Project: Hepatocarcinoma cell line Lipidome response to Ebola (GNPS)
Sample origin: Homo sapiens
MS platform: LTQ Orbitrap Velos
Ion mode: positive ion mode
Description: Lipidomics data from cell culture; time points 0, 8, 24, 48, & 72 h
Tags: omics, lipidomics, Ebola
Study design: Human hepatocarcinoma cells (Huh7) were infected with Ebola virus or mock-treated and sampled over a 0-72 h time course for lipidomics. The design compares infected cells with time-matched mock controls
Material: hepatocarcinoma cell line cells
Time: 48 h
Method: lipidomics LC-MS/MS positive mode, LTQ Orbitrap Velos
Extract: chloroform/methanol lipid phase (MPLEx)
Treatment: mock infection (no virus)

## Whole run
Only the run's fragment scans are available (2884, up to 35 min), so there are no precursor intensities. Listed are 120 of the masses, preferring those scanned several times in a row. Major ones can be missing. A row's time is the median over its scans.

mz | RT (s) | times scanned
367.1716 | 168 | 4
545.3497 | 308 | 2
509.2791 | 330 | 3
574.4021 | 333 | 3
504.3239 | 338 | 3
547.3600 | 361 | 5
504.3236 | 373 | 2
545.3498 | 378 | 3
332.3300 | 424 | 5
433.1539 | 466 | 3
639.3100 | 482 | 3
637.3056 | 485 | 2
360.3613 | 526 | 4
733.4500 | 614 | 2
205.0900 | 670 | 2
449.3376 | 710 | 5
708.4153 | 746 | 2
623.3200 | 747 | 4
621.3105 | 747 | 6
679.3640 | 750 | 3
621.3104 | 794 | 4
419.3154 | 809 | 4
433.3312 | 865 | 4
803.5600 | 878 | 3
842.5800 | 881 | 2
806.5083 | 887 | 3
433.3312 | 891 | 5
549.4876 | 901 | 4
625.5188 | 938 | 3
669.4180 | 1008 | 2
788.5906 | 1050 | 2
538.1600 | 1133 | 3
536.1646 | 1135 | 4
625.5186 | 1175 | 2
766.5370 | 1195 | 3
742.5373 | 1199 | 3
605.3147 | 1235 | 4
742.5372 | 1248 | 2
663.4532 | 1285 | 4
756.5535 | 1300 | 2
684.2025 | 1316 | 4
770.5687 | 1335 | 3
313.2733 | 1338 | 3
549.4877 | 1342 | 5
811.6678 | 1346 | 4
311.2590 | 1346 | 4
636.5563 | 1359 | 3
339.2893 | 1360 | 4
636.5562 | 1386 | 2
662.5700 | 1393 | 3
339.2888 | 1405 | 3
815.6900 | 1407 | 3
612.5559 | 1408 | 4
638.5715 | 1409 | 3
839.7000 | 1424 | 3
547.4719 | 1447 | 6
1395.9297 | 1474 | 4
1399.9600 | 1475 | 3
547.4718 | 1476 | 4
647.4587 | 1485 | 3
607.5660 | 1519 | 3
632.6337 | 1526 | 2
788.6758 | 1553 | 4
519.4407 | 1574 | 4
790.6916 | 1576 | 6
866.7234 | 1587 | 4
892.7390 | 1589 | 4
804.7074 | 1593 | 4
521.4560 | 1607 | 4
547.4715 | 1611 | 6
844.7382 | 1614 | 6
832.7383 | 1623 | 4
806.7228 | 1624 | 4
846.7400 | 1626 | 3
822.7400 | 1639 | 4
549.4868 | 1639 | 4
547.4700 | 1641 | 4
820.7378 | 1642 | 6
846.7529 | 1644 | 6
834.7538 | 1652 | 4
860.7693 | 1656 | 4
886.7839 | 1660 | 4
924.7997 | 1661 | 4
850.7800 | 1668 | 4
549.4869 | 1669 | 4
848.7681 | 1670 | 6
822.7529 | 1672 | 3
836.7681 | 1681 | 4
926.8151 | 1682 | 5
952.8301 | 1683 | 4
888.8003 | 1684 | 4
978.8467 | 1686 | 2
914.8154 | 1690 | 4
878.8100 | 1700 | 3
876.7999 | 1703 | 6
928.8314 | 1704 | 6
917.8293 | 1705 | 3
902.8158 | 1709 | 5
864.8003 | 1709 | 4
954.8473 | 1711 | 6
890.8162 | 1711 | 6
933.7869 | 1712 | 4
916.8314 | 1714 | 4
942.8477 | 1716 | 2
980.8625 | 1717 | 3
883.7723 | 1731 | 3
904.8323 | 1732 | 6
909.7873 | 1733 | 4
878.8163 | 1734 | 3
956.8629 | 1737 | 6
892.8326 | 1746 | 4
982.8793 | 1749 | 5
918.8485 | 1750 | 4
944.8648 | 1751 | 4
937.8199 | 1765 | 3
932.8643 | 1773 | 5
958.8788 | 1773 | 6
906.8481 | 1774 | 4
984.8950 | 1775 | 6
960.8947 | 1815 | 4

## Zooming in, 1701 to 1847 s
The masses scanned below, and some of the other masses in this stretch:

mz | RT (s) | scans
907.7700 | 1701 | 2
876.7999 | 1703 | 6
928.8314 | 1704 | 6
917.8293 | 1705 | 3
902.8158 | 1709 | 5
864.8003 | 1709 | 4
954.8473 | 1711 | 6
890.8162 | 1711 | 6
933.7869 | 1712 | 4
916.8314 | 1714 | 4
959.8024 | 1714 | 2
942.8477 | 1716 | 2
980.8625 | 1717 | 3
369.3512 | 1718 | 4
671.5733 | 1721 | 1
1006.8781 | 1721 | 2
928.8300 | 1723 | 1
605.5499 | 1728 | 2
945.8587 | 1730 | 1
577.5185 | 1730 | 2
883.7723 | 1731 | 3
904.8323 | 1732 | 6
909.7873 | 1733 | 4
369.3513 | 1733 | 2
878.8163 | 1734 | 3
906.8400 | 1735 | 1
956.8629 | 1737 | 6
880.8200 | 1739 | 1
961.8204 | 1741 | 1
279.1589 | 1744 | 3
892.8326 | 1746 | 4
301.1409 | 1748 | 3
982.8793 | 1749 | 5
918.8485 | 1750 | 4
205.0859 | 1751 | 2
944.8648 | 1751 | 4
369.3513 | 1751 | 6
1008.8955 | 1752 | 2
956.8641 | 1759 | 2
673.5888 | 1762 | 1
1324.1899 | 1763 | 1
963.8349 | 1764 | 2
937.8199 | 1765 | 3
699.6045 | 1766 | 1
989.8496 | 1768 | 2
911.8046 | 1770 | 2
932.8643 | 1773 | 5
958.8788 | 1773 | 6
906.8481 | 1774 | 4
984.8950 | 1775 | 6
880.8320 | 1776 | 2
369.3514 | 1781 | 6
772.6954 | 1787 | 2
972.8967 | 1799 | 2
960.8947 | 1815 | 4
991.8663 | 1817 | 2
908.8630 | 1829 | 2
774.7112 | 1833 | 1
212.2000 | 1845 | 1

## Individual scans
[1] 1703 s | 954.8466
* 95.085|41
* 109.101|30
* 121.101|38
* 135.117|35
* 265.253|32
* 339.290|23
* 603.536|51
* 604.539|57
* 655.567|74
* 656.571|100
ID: [M+NH4]+ of TG 58:5, C61H108O6 (rule-based lipid annotation).
Peak formulas, by exact mass: 95.085 = C7H11+; 109.101 = C8H13+; 121.101 = C9H13+; 135.117 = C10H15+; 265.253 = C18H33O+; 339.290 = C21H39O3+; 603.536 = C39H71O4+; 655.567 = C43H75O4+

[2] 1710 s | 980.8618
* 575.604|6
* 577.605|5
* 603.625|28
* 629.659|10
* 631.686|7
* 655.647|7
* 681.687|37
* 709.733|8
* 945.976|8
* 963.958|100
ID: The ion is C63H114NO6+. This scan alone may not settle the call. Some main peaks are unassigned, so the spectrum may be mixed.

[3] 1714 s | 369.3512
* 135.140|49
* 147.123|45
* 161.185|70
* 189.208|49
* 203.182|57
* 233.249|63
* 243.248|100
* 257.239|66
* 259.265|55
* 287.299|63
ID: The ion is C27H45+. This scan alone may not settle the call. Some main peaks are unassigned, so the spectrum may be mixed.

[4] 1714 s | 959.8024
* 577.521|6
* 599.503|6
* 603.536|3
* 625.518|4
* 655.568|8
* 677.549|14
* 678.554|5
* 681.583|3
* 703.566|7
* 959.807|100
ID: Elutes with scan 1, and the two masses fit one molecule, C61H108O6, as [M+NH4]+ there and [M+Na]+ here. The ion is then C61H108NaO6+.
Peak formulas, by exact mass: 577.521 = C37H69O4+; 603.536 = C39H71O4+; 655.568 = C43H75O4+; 681.583 = C45H77O4+; 703.566 = C45H76NaO4+; 959.807 = precursor

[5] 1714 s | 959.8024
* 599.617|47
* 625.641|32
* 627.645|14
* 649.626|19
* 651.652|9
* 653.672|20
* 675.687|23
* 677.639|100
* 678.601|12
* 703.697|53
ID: Comes out with scan 1, and the two masses fit one molecule, C61H108O6, as [M+NH4]+ there and [M+Na]+ here. That would make the ion C61H108NaO6+.

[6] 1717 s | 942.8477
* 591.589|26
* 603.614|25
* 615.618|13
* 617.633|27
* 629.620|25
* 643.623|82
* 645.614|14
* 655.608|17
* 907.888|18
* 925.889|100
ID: Tentative composition C60H112NO6+.

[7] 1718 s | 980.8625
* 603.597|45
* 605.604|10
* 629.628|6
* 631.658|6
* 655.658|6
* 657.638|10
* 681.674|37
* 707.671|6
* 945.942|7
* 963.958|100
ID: Tentative composition C63H114NO6+. This scan alone may not settle the call. Some main peaks are unassigned, so the spectrum may be mixed.

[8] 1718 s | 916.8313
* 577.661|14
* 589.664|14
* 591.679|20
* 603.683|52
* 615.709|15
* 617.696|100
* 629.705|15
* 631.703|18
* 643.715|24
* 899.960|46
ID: Tentative composition C58H110NO6+.
Peak formulas, by exact mass: 589.664 = C42H85+; 591.679 = C42H87+; 603.683 = C43H87+; 617.696 = C44H89+; 643.715 = C46H91+

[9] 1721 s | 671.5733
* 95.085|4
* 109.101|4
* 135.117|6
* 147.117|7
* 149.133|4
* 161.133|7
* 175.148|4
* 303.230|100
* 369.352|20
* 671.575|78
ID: A weak lead: CE 18:2, C45H76O2, [M+Na]+.
Peak formulas, by exact mass: 109.101 = C8H13+; 135.117 = C10H15+; 147.117 = C11H15+; 149.133 = C11H17+; 161.133 = C12H17+; 175.148 = C13H19+; 303.230 = C18H32NaO2+; 369.352 = C27H45+; 671.575 = precursor

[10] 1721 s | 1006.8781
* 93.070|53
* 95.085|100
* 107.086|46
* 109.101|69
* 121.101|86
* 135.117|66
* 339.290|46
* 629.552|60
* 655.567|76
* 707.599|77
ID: Lipid: TG 62:7 (C65H112O6, [M+NH4]+).
Peak formulas, by exact mass: 93.070 = C7H9+; 95.085 = C7H11+; 107.086 = C8H11+; 109.101 = C8H13+; 121.101 = C9H13+; 135.117 = C10H15+; 339.290 = C21H39O3+; 629.552 = C41H73O4+; 655.567 = C43H75O4+; 707.599 = C47H79O4+

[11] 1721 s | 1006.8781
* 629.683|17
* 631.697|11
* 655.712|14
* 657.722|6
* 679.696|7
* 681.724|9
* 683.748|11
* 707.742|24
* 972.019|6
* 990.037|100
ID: Tentative composition C65H116NO6+. Some main peaks are unassigned, so the spectrum may be mixed.

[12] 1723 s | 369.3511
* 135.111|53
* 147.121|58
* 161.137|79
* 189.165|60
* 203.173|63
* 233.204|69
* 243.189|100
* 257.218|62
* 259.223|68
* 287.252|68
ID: Tentative composition C27H45+. This scan alone may not settle the call. Some main peaks are unassigned, so the spectrum may be mixed.

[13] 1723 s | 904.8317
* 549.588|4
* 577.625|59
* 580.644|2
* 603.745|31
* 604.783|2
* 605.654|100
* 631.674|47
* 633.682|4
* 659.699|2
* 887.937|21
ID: The ion is C57H110NO6+. This scan alone may not settle the call.

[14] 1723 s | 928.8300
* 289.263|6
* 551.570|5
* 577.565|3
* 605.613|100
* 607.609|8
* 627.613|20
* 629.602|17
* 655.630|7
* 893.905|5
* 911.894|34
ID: Tentative composition C59H110NO6+. This scan alone may not settle the call.

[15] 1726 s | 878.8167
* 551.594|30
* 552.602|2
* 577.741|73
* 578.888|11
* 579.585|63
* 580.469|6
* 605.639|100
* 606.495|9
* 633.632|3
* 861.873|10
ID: Tentative composition C55H108NO6+. This scan alone may not settle the call.

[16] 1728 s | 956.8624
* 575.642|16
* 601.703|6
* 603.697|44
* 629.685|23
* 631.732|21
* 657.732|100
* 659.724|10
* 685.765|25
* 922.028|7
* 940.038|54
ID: Tentative composition C61H114NO6+. This scan alone may not settle the call.

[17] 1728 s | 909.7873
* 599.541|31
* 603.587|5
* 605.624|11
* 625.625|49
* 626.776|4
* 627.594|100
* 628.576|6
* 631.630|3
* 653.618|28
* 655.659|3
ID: Likely formula C57H106O6 ([M+Na]+, ion C57H106NaO6+). This scan alone may not settle the call.
Peak formulas, by exact mass: 599.541 = C40H71O3+; 605.624 = C41H81O2+; 625.625 = C42H82NaO+; 627.594 = C39H79O5+

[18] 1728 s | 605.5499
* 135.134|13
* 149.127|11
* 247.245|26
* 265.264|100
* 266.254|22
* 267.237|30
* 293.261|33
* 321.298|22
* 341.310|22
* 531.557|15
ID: Tentative composition C39H73O4+. Some main peaks are unassigned, so the spectrum may be mixed.

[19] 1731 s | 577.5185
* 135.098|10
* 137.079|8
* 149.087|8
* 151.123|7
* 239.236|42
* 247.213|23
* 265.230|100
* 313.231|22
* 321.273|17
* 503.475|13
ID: The ion is C37H69O4+. This scan alone may not settle the call. Some main peaks are unassigned, so the spectrum may be mixed.

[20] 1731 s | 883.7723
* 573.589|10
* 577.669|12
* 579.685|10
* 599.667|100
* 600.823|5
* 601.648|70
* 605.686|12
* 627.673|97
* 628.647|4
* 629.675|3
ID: The ion is C55H104NaO6+. This scan alone may not settle the call.

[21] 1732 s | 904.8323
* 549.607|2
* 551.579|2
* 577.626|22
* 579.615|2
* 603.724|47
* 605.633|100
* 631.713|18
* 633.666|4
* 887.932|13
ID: Appears at about the same time as scan 17, and together they fit one molecule, C57H106O6, as [M+Na]+ there and [M+NH4]+ here. That would make the ion C57H110NO6+.

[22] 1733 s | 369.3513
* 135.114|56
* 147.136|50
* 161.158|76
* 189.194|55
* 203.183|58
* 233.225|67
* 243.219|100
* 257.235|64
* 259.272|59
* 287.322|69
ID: Tentative composition C27H45+. This scan alone may not settle the call. Some main peaks are unassigned, so the spectrum may be mixed.

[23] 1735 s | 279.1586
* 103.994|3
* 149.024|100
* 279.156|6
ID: Likely formula C16H22O4 ([M+H]+, ion C16H23O4+). Class: Benzene and substituted derivatives. This scan alone may not settle the call.
Peak formulas, by exact mass: 149.024 = C8H5O3+

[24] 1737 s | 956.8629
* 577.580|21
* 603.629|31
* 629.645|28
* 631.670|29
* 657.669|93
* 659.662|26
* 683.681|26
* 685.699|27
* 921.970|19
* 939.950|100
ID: Tentative composition C61H114NO6+.

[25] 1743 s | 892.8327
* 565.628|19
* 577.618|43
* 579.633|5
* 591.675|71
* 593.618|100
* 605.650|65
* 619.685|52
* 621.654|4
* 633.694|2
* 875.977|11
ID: Tentative composition C56H110NO6+. This scan alone may not settle the call.

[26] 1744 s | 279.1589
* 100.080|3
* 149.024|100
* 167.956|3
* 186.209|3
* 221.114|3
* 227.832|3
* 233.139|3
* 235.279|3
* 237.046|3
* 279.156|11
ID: Likely formula C16H22O4 ([M+H]+, ion C16H23O4+). Class: Benzene and substituted derivatives.
Structure candidates for C16H22O4 [M+H]+, most likely first: Diisobutyl phthalate, CC(C)COC(=O)c1ccccc1C(=O)OCC(C)C, p=0.09; Octyl hydrogen phthalate, CCCCCCCCOC(=O)c1ccccc1C(=O)O, p=0.09; Dibutyl phthalate, CCCCOC(=O)c1ccccc1C(=O)OCCCC, p=0.08; 2-Methyl butyl propyl phthalate, CCCOC(=O)c1ccccc1C(=O)OCC(C)CC, p=0.04; none of these, p=0.70
Peak formulas, by exact mass: 149.024 = C8H5O3+

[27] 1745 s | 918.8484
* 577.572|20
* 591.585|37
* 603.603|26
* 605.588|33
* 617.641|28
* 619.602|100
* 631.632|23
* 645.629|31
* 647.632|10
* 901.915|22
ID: Likely formula C58H108O6 ([M+NH4]+, ion C58H112NO6+).

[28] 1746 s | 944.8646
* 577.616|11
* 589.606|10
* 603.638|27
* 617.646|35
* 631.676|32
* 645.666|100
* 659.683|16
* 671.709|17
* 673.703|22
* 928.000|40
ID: Tentative composition C60H114NO6+.

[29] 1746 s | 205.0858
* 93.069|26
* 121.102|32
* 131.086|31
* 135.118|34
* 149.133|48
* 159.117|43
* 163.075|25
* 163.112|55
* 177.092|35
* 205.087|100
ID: Tentative composition C12H13O3+.

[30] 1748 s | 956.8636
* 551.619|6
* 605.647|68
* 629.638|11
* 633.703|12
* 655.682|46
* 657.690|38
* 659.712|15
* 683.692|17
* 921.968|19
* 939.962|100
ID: Tentative composition C61H114NO6+.

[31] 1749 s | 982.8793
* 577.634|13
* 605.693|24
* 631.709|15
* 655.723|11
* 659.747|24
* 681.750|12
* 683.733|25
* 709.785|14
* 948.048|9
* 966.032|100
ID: Tentative composition C63H116NO6+.

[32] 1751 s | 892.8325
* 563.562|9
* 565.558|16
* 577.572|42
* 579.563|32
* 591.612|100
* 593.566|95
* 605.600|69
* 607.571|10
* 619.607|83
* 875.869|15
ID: Tentative composition C56H110NO6+. This scan alone may not settle the call.

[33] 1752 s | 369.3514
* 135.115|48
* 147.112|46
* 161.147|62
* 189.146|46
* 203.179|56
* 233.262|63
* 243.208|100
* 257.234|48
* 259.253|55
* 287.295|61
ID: Tentative composition C27H45+. This scan alone may not settle the call. Some main peaks are unassigned, so the spectrum may be mixed.

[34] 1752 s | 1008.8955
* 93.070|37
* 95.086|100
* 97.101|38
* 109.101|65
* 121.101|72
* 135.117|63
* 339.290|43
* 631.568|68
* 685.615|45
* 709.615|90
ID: The ion is C65H118NO6+. Class: Glycerolipids.
Peak formulas, by exact mass: 93.070 = C7H9+; 95.086 = C7H11+; 97.101 = C7H13+; 109.101 = C8H13+; 121.101 = C9H13+; 135.117 = C10H15+; 339.290 = C21H39O3+; 631.568 = C41H75O4+; 685.615 = C45H81O4+; 709.615 = C47H81O4+

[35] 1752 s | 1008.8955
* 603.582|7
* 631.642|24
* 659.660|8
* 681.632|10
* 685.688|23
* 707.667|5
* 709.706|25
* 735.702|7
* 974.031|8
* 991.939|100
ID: The ion is C65H118NO6+. Some main peaks are unassigned, so the spectrum may be mixed.

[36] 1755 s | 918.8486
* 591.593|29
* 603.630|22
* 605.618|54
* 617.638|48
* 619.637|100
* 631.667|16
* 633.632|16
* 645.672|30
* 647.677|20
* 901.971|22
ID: Tentative composition C58H112NO6+.

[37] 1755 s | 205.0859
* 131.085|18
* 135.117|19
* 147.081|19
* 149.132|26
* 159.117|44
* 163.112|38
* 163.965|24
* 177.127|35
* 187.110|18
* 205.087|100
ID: Tentative composition C12H13O3+. This scan alone may not settle the call.

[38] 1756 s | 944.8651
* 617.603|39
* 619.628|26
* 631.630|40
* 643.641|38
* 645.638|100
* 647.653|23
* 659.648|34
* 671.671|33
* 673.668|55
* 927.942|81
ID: Tentative composition C60H114NO6+.

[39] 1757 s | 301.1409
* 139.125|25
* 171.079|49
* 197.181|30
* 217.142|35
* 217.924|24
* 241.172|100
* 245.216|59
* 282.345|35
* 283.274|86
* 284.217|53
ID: Tentative composition C16H22NaO4+. This scan alone may not settle the call. Some main peaks are unassigned, so the spectrum may be mixed.

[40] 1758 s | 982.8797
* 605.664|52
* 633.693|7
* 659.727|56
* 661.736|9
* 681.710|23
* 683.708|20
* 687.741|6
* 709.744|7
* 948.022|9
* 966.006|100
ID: Tentative composition C63H116NO6+.

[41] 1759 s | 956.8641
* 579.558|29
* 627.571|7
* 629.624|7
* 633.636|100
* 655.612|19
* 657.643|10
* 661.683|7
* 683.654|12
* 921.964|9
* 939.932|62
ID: Tentative composition C61H114NO6+.
Peak formulas, by exact mass: 627.571 = C42H75O3+; 629.624 = C43H81O2+; 633.636 = C46H81+; 657.643 = C44H83NO2+•; 683.654 = C43H87O5+

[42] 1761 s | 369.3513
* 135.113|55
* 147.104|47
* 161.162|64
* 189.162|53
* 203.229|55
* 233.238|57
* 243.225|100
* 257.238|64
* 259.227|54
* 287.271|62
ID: Tentative composition C27H45+. This scan alone may not settle the call. Some main peaks are unassigned, so the spectrum may be mixed.

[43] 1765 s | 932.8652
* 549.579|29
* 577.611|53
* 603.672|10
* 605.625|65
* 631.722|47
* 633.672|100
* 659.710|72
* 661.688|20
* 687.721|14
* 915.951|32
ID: Tentative composition C59H114NO6+.

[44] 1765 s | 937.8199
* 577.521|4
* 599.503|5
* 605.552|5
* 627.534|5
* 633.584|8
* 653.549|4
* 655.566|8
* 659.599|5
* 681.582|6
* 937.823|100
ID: Likely formula C59H110O6 ([M+Na]+, ion C59H110NaO6+). Class: Glycerolipids.
Peak formulas, by exact mass: 577.521 = C37H69O4+; 605.552 = C39H73O4+; 633.584 = C41H77O4+; 653.549 = C41H74NaO4+; 659.599 = C43H79O4+; 681.582 = C43H78NaO4+; 937.823 = precursor

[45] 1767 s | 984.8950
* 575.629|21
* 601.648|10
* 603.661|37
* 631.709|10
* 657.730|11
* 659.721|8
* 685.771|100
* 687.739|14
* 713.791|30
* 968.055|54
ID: The ion is C63H118NO6+. This scan alone may not settle the call.

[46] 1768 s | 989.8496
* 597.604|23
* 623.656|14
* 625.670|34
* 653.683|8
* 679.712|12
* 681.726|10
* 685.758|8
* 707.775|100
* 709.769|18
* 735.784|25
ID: Tentative composition C63H114NaO6+. This scan alone may not settle the call.

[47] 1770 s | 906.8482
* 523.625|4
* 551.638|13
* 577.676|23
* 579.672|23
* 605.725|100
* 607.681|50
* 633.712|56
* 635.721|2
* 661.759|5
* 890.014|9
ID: Tentative composition C57H112NO6+. This scan alone may not settle the call.

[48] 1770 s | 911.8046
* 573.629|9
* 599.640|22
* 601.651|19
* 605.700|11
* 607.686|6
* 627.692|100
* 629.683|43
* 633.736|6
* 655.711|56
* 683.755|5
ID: Tentative composition C57H108NaO6+. This scan alone may not settle the call.

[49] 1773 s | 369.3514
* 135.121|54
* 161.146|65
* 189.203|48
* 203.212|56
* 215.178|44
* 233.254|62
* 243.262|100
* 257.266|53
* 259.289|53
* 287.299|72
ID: The ion is C27H45+. This scan alone may not settle the call. Some main peaks are unassigned, so the spectrum may be mixed.

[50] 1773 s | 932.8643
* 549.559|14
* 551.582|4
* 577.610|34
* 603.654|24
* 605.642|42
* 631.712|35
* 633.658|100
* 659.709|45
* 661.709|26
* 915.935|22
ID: Tentative composition C59H114NO6+. Class: Glycerolipids.
Peak formulas, by exact mass: 631.712 = C45H91+; 633.658 = C43H85O2+; 659.709 = C46H91O+

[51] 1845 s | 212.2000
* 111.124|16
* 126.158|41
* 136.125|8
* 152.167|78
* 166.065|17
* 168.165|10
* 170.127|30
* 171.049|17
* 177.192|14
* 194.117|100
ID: Tentative composition C13H26NO+. This scan alone may not settle the call. Some main peaks are unassigned, so the spectrum may be mixed.

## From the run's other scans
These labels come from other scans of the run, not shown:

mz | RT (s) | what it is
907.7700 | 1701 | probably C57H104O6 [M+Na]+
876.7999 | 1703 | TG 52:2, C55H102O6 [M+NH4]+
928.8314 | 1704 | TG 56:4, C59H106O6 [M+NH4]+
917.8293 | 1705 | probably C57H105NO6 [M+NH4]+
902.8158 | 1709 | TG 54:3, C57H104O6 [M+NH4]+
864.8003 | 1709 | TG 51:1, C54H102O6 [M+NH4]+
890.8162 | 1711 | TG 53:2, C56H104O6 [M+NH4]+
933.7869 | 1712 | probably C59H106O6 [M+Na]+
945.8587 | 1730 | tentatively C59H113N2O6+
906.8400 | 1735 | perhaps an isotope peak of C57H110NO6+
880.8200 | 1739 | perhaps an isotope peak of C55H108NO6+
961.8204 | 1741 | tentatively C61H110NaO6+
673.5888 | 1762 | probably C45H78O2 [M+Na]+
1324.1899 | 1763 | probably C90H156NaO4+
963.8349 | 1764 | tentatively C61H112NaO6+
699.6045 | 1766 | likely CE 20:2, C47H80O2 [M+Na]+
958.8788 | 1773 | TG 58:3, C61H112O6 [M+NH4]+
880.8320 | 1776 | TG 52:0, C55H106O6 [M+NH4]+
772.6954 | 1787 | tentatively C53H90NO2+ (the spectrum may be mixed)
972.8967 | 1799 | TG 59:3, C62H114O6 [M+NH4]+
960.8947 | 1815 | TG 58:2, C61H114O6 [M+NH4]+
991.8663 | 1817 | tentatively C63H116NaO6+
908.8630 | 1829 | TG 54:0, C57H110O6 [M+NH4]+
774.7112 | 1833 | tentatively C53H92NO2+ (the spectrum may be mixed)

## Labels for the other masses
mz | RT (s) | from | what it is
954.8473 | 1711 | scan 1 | TG 58:5, C61H108O6 [M+NH4]+
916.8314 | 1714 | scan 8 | tentatively C58H110NO6+
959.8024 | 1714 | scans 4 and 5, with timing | probably [M+Na]+ of the molecule that gives 954.8473 (TG 58:5)
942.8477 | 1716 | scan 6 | tentatively C60H112NO6+
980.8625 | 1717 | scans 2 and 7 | probably C63H114NO6+ (the spectrum may be mixed)
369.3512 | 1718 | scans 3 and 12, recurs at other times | probably C27H45+ (the spectrum may be mixed) (perhaps background, or a peak's tail)
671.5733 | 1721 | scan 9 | tentatively CE 18:2, C45H76O2 [M+Na]+
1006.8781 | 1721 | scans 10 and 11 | TG 62:7, C65H112O6 [M+NH4]+
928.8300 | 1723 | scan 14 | tentatively C59H110NO6+
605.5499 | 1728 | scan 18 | tentatively C39H73O4+ (the spectrum may be mixed)
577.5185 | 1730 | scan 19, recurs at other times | probably C37H69O4+ (the spectrum may be mixed) (perhaps background, or a peak's tail)
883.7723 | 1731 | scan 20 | probably C55H104NaO6+
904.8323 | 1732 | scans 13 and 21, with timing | probably [M+NH4]+ of the molecule that gives 909.7873 (C57H106O6)
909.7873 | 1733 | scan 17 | probably C57H106O6 [M+Na]+
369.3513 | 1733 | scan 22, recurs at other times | tentatively C27H45+ (the spectrum may be mixed) (perhaps background, or a peak's tail)
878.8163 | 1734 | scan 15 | tentatively C55H108NO6+
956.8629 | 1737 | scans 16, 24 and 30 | tentatively C61H114NO6+
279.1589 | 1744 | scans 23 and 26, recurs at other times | probably C16H22O4 [M+H]+ (perhaps background, or a peak's tail)
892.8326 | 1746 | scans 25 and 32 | tentatively C56H110NO6+
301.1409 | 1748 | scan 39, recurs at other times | tentatively C16H22NaO4+ (the spectrum may be mixed) (perhaps background, or a peak's tail)
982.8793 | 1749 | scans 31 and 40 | tentatively C63H116NO6+
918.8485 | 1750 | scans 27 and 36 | probably C58H108O6 [M+NH4]+
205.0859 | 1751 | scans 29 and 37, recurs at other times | tentatively C12H13O3+ (perhaps background, or a peak's tail)
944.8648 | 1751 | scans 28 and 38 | tentatively C60H114NO6+
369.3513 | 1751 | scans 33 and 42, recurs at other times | tentatively C27H45+ (the spectrum may be mixed) (perhaps background, or a peak's tail)
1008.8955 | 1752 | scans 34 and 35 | C65H118NO6+
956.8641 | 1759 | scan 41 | tentatively C61H114NO6+
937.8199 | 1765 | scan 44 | probably C59H110O6 [M+Na]+
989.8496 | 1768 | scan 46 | tentatively C63H114NaO6+
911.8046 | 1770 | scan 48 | tentatively C57H108NaO6+
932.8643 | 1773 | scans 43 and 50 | tentatively C59H114NO6+
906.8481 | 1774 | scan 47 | tentatively C57H112NO6+
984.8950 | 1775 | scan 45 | probably C63H118NO6+
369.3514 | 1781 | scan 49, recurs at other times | probably C27H45+ (the spectrum may be mixed) (perhaps background, or a peak's tail)
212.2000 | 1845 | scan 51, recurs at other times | tentatively C13H26NO+ (the spectrum may be mixed) (perhaps background, or a peak's tail)

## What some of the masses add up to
- At 1711 s, 2 masses probably come from one molecule, TG 58:5 (C61H108O6): 954.8473 [M+NH4]+ and 959.8024 [M+Na]+.
- At 1733 s, 2 masses probably come from one molecule, C57H106O6: 909.7873 [M+Na]+ and 904.8323 [M+NH4]+.